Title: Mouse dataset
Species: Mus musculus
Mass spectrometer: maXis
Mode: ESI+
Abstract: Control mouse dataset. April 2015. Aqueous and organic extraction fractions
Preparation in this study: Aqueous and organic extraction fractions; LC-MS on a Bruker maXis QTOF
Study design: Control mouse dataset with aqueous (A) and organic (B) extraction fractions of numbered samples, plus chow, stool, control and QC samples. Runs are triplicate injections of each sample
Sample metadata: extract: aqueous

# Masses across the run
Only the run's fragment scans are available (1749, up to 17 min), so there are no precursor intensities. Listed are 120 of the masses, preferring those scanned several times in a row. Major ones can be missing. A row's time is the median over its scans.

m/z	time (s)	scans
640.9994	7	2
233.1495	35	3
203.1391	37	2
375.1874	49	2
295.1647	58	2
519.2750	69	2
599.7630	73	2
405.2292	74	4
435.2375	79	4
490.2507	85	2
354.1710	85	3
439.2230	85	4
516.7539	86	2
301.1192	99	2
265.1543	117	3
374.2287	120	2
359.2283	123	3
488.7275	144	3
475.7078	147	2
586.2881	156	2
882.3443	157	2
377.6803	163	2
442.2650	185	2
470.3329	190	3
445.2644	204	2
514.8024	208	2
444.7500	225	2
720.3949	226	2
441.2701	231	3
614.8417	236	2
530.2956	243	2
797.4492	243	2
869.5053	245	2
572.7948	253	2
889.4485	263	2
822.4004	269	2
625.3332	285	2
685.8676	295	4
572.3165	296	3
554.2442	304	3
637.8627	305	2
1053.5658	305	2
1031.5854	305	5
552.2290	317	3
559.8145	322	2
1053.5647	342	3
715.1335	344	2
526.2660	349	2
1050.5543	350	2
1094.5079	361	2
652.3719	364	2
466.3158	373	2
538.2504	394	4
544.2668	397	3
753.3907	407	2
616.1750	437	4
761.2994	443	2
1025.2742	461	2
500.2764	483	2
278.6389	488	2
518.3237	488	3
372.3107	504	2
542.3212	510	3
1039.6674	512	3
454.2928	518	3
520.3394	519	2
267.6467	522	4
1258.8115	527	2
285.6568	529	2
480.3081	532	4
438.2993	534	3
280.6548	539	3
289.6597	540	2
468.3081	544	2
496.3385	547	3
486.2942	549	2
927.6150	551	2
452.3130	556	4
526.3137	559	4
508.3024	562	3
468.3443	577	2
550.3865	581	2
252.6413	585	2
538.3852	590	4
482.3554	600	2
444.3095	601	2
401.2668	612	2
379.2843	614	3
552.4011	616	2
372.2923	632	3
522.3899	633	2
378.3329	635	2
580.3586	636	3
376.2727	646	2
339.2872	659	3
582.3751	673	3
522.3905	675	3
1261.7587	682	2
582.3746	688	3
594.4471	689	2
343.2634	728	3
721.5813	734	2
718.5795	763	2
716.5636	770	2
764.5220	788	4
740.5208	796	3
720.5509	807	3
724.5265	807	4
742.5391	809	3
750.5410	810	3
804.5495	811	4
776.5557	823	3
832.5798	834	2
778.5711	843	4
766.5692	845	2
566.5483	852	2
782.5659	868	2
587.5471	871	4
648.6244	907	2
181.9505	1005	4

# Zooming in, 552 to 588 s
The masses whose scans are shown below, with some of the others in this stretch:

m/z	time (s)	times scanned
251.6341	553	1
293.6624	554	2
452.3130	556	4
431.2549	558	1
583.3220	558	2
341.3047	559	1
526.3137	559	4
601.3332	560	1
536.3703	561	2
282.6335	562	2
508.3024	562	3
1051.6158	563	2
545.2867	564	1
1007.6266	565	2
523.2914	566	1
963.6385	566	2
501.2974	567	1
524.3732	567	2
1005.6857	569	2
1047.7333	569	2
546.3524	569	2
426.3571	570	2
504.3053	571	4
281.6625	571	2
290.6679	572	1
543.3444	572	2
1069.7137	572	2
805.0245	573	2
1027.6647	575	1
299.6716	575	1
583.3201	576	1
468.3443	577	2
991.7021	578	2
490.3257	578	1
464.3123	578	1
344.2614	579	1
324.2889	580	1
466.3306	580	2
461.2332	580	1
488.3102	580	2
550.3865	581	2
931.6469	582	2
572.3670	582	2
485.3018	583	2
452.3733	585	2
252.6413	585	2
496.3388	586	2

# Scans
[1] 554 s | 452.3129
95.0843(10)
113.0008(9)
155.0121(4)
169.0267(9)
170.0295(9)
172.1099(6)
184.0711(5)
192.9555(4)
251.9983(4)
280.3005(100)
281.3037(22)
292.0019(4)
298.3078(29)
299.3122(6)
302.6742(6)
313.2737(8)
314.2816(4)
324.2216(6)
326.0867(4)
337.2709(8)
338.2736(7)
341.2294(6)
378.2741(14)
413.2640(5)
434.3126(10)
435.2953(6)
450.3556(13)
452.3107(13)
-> Best ion formula, uncertain: C22H47NO6P+. Estimated probability 0.84.
Peaks: 452.3107 precursor | 378.2741 C19H41NO4P+ (C3H6O2 lost) | 337.2709 C21H37O3+ | 313.2737 C19H37O3+ | 280.3005 C19H38N+ | 169.0267 C4H10O5P+ | 95.0843 C7H11+

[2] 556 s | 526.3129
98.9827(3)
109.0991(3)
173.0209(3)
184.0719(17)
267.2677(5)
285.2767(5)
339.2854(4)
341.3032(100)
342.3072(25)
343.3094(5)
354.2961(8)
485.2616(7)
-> Tentatively the lipid LPS 18:0 (C24H48NO9P, [M+H]+). Estimated probability 0.57.
Peaks: 341.3032 C21H41O3+ | 285.2767 C18H37O2+ | 267.2677 C18H35O+ | 184.0719 C5H15NO4P+

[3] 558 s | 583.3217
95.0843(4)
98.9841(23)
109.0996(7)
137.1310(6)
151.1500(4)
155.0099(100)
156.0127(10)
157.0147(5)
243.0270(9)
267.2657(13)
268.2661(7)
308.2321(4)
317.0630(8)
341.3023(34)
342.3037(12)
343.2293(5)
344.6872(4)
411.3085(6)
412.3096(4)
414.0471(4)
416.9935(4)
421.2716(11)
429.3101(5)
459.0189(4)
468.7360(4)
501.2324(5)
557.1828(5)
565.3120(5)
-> Probably LPI 18:0, C27H53O12P, as [M+H-H2O]+. Estimated probability 0.73.
Peaks: 565.3120 C27H50O10P+ (H2O lost) | 429.3101 C24H46O4P+ | 421.2716 C21H42O6P+ | 411.3085 C24H43O5+ | 341.3023 C21H41O3+ | 155.0099 C3H8O5P+ | 98.9841 H4O4P+

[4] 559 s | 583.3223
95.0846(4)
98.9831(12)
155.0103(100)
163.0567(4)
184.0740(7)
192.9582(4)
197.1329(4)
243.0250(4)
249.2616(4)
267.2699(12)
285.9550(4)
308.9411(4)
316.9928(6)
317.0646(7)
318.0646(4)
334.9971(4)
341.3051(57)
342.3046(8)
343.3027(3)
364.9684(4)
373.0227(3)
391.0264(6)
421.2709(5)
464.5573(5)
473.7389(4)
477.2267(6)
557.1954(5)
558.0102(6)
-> Probably LPI 18:0, C27H53O12P, as [M+H-H2O]+. Estimated probability 0.73.
Peaks: 421.2709 C21H42O6P+ | 341.3051 C21H41O3+ | 243.0250 C6H12O8P+ | 155.0103 C3H8O5P+ | 98.9831 H4O4P+ | 95.0846 C7H11+

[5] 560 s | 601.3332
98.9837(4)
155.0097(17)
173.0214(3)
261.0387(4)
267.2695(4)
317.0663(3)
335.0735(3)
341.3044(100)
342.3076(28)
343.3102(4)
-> Probably LPI 18:0, C27H53O12P, as [M+H]+. Estimated probability 0.78.
Peaks: 341.3044 C21H41O3+ | 155.0097 C3H8O5P+

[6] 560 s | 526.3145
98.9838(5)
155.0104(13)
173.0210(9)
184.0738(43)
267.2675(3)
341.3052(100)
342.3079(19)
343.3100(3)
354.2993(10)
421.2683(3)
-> Tentatively the lipid LPS 18:0 (C24H48NO9P, [M+H]+). Estimated probability 0.57.
Peaks: 354.2993 C21H40NO3+ | 341.3052 C21H41O3+ | 184.0738 C5H15NO4P+ | 173.0210 C3H10O6P+ | 155.0104 C3H8O5P+ | 98.9838 H4O4P+

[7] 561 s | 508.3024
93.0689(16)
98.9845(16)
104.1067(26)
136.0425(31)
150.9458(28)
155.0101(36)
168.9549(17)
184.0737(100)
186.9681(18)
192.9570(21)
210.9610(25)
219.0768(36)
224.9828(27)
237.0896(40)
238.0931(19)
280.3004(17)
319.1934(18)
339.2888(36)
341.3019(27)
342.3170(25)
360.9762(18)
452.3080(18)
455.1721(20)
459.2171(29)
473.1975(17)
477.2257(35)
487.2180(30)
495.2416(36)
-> Best ion formula, uncertain: C24H47NO8P+.

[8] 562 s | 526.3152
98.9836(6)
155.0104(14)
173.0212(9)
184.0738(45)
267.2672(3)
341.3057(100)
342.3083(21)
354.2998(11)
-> Tentatively the lipid LPS 18:0 (C24H48NO9P, [M+H]+). Estimated probability 0.57.
Peaks: 354.2998 C21H40NO3+ | 341.3057 C21H41O3+ | 184.0738 C5H15NO4P+ | 173.0212 C3H10O6P+ | 155.0104 C3H8O5P+ | 98.9836 H4O4P+

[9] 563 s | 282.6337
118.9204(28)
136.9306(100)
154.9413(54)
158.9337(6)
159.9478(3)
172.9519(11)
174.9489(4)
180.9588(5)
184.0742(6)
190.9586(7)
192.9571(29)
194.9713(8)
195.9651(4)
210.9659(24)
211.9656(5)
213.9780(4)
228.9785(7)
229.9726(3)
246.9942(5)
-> Likely inorganic or metal-containing ion. Estimated probability 0.80.

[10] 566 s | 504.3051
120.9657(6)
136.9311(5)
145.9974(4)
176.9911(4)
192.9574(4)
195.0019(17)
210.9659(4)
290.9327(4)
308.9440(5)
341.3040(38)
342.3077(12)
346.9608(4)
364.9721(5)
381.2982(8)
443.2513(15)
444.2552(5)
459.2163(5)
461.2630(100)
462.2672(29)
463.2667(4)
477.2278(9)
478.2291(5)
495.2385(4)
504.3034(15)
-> Tentatively the lipid LPE 18:0 (C23H48NO7P, [M+Na]+). A better scan would help confirm this. Estimated probability 0.56.
Peaks: 504.3034 precursor | 461.2630 C21H43NaO7P+ (C2H5N lost) | 443.2513 C21H41NaO6P+ (C2H7NO lost) | 381.2982 C21H42NaO4+ | 341.3040 C21H41O3+ | 195.0019 C3H9NaO6P+ | 145.9974 C2H6NNaO3P+

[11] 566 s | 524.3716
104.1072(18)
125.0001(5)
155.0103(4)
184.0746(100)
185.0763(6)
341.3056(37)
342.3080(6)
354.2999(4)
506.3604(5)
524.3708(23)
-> Fragments are those of a lysophosphatidylcholine. Mass fits LPC 18:0, C26H54NO7P, as [M+H]+. The spectrum gives chain length, not branching or attachment site.
Peaks: 524.3708 precursor | 506.3604 C26H53NO6P+ (H2O lost) | 354.2999 C21H40NO3+ | 341.3056 C21H41O3+ | 155.0103 C3H8O5P+ | 125.0001 C2H6O4P+ | 104.1072 C5H14NO+

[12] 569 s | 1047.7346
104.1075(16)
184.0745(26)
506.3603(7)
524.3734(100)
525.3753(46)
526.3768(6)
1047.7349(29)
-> Comes out with scan 11, and together they fit one molecule, C26H54NO7P, as [M+H]+ there and [2M+H]+ here. The ion is then C52H109N2O14P2+.

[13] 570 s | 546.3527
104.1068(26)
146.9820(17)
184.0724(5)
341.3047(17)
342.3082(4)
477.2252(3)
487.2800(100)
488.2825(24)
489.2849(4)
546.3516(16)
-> Elutes with scan 11, and together they fit one molecule, C26H54NO7P, as [M+H]+ there and [M+Na]+ here. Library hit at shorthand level: LPC 18:0 | C26H54NO7P | [M+Na]+.
Peaks: 487.2800 C23H45NaO7P+ (C3H9N lost) | 341.3047 C21H41O3+ | 146.9820 C2H5NaO4P+ | 104.1068 C5H14NO+

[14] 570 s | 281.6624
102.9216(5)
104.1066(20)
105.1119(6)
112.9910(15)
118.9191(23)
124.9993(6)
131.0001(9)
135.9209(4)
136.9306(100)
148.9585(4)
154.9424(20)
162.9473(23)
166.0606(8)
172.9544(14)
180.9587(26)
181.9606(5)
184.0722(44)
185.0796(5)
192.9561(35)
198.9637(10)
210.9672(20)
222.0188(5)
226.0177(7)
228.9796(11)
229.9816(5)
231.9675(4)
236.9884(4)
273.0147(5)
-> Likely inorganic or metal-containing ion. Estimated probability 0.80.

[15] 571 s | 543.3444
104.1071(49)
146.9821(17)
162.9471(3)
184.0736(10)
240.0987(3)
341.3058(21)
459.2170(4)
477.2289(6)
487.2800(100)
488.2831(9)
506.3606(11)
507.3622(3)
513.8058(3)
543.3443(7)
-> Neutral losses: C4H8 to 487.2800. Low-mass fragments fit 104.1071 C5H14NO+. Commonly read as 104.1071 (choline), though other structures fit.

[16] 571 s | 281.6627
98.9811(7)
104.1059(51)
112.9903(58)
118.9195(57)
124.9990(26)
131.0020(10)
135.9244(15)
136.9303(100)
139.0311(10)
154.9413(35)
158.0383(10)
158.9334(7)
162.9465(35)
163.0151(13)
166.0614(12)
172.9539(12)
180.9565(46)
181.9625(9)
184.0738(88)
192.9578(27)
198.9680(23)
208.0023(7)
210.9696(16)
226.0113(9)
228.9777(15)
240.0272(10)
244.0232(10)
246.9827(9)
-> Likely inorganic or metal-containing ion. A better scan would help confirm this. Estimated probability 0.78.

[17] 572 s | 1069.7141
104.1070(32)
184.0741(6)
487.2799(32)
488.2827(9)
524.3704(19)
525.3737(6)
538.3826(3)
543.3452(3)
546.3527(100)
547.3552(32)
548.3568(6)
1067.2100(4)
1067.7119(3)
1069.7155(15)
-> Composition C52H108N2NaO14P2+; not identified further. Much of the strong signal is not assigned to this ion.

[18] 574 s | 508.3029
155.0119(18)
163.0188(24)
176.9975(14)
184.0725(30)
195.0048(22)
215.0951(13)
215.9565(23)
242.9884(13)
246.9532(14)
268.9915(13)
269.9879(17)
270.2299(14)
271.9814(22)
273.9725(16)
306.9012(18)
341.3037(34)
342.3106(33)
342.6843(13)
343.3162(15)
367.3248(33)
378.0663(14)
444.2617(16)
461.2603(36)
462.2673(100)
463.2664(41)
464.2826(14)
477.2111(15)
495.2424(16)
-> Best ion formula, uncertain: C24H47NO8P+. This ion alone may not settle the call.

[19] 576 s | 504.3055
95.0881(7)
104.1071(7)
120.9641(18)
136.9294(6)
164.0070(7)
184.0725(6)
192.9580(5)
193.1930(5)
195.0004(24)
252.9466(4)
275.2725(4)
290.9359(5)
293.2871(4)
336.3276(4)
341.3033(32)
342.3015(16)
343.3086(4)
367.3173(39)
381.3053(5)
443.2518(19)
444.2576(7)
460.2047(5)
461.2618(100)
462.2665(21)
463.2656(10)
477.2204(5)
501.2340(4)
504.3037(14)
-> Tentatively the lipid LPE 18:0 (C23H48NO7P, [M+Na]+). Estimated probability 0.60.
Peaks: 504.3037 precursor | 461.2618 C21H43NaO7P+ (C2H5N lost) | 443.2518 C21H41NaO6P+ (C2H7NO lost) | 367.3173 C21H44NaO3+ | 342.3015 C20H40NO3+ | 341.3033 C21H41O3+ | 275.2725 C20H35+ | 164.0070 C2H8NNaO4P+ | 104.1071 C5H14NO+

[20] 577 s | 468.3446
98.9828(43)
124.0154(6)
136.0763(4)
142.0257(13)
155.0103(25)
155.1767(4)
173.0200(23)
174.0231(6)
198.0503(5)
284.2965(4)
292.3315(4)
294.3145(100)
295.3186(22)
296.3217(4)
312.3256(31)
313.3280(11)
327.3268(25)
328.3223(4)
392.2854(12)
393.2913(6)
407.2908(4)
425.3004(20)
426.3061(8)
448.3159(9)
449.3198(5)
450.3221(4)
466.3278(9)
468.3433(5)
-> Probably LPE O-18:0, C23H50NO6P, as [M+H]+. Estimated probability 0.81.
Peaks: 468.3433 precursor | 425.3004 C21H46O6P+ (C2H5N lost) | 327.3268 C21H43O2+ | 312.3256 C20H42NO+ | 294.3145 C20H40N+ | 173.0200 C3H10O6P+ | 155.0103 C3H8O5P+ | 142.0257 C2H9NO4P+ | 124.0154 C2H7NO3P+

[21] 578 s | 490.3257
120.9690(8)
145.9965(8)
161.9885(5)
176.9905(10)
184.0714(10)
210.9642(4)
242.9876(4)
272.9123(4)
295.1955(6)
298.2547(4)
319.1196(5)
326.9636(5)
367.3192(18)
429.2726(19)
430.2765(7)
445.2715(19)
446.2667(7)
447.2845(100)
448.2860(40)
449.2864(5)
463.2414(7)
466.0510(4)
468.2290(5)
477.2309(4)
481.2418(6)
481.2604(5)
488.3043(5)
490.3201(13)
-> Comes out with scan 20, and together they fit one molecule, C23H50NO6P, as [M+H]+ there and [M+Na]+ here. Probably LPE O-18:0, C23H50NO6P, as [M+Na]+. Estimated probability 0.76.
Peaks: 490.3201 precursor | 447.2845 C21H45NaO6P+ (C2H5N lost) | 429.2726 C21H43NaO5P+ (C2H7NO lost) | 367.3192 C21H44NaO3+ | 145.9965 C2H6NNaO3P+ | 120.9690 C2H2O4P+

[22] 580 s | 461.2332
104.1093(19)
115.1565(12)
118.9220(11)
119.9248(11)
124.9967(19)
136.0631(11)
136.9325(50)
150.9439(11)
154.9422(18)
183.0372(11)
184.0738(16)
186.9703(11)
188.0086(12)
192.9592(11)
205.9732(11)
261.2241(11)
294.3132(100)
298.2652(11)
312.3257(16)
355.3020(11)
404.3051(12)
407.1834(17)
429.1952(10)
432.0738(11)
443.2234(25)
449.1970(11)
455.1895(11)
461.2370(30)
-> Neutral losses: H2O to 443.2234.

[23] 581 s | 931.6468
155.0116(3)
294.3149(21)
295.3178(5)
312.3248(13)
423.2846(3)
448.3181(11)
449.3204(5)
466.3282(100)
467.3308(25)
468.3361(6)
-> Best ion formula, uncertain: C46H97N2O12P2+. Estimated probability 0.80.
Peaks: 312.3248 C20H42NO+ | 294.3149 C20H40N+

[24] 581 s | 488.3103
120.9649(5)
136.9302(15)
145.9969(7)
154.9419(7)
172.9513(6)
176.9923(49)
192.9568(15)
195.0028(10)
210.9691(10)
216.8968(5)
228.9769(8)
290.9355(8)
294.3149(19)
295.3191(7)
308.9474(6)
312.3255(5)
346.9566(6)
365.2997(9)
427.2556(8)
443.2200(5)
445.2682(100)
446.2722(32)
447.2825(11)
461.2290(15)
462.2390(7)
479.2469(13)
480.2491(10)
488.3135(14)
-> Tentatively the lipid LPE O-18:1 (C23H48NO6P, [M+Na]+). Estimated probability 0.62.
Peaks: 488.3135 precursor | 447.2825 C21H45NaO6P+ (C2H3N lost) | 445.2682 C21H43NaO6P+ (C2H5N lost) | 427.2556 C21H41NaO5P+ (C2H7NO lost) | 365.2997 C21H42NaO3+ | 312.3255 C20H42NO+ | 294.3149 C20H40N+ | 195.0028 C3H9NaO6P+ | 176.9923 C3H7NaO5P+ | 145.9969 C2H6NNaO3P+

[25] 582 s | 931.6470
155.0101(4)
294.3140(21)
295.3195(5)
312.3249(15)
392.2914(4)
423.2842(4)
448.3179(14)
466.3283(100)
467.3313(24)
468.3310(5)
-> Appears at about the same time as scan 24, and the two masses fit one molecule, C23H48NO6P, as [M+Na]+ there and [2M+H]+ here. The ion is then C46H97N2O12P2+.
Peaks: 392.2914 C20H43NO4P+ | 312.3249 C20H42NO+ | 294.3140 C20H40N+ | 155.0101 C3H8O5P+

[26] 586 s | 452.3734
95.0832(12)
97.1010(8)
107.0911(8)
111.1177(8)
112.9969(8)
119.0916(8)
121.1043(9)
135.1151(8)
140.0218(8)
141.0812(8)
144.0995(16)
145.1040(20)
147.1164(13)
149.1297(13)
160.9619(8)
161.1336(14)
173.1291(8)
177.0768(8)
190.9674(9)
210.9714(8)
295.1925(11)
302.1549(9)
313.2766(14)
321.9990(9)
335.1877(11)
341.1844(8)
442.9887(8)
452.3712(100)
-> Best ion formula, uncertain: C27H50NO4+.

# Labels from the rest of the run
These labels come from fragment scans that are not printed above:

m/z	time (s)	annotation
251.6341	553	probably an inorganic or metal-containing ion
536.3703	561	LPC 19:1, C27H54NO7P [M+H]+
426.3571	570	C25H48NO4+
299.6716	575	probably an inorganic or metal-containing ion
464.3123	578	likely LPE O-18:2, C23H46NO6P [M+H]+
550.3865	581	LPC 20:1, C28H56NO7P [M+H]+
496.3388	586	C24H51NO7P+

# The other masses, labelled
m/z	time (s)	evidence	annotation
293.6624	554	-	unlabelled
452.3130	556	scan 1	tentatively C22H47NO6P+
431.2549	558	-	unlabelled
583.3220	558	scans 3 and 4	likely LPI 18:0, C27H53O12P [M+H-H2O]+
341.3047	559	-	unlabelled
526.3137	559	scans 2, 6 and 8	tentatively LPS 18:0, C24H48NO9P [M+H]+
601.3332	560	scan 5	likely LPI 18:0, C27H53O12P [M+H]+
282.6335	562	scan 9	probably an inorganic or metal-containing ion
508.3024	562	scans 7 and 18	tentatively C24H47NO8P+
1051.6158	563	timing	probably [2M+H]+ of the molecule that gives 526.3137 (tentatively LPS 18:0)
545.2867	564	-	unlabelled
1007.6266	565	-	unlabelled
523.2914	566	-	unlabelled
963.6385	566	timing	probably [2M+H]+ of the molecule that gives 504.3053 (tentatively LPE 18:0)
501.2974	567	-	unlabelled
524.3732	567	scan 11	LPC 18:0, C26H54NO7P [M+H]+
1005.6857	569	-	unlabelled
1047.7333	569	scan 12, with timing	probably [2M+H]+ of the molecule that gives 524.3732 (LPC 18:0)
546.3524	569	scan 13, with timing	probably [M+Na]+ of the molecule that gives 524.3732 (LPC 18:0)
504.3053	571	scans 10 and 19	tentatively LPE 18:0, C23H48NO7P [M+Na]+
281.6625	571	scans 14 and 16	probably an inorganic or metal-containing ion
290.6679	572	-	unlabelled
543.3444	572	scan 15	unlabelled
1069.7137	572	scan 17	probably C52H108N2NaO14P2+ (the spectrum may be mixed)
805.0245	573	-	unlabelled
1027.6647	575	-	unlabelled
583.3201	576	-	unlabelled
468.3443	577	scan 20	likely LPE O-18:0, C23H50NO6P [M+H]+
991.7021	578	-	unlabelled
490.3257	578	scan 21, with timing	probably [M+Na]+ of the molecule that gives 468.3443 (likely LPE O-18:0)
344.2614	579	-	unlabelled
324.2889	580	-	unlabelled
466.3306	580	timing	probably [M+H]+ of the molecule that gives 488.3102 (tentatively LPE O-18:1)
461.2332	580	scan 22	unlabelled
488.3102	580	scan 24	tentatively LPE O-18:1, C23H48NO6P [M+Na]+
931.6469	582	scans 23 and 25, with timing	probably [2M+H]+ of the molecule that gives 488.3102 (tentatively LPE O-18:1)
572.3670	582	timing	probably [M+Na]+ of the molecule that gives 550.3865 (LPC 20:1)
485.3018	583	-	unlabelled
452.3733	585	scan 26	tentatively C27H50NO4+
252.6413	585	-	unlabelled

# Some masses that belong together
- At 559 s, 2 masses probably come from one molecule, tentatively LPS 18:0 (C24H48NO9P): 526.3137 [M+H]+ and 1051.6158 [2M+H]+.
- At 567 s, 3 masses probably come from one molecule, LPC 18:0 (C26H54NO7P): 524.3732 [M+H]+, 546.3524 [M+Na]+ and 1047.7333 [2M+H]+.
- At 571 s, 2 masses probably come from one molecule, tentatively LPE 18:0 (C23H48NO7P): 504.3053 [M+Na]+ and 963.6385 [2M+H]+.
- At 577 s, 2 masses probably come from one molecule, likely LPE O-18:0 (C23H50NO6P): 468.3443 [M+H]+ and 490.3257 [M+Na]+.
- At 580 s, 3 masses probably come from one molecule, tentatively LPE O-18:1 (C23H48NO6P): 488.3102 [M+Na]+, 466.3306 [M+H]+ and 931.6469 [2M+H]+.
- At 581 s, 2 masses probably come from one molecule, LPC 20:1 (C28H56NO7P): 550.3865 [M+H]+ and 572.3670 [M+Na]+.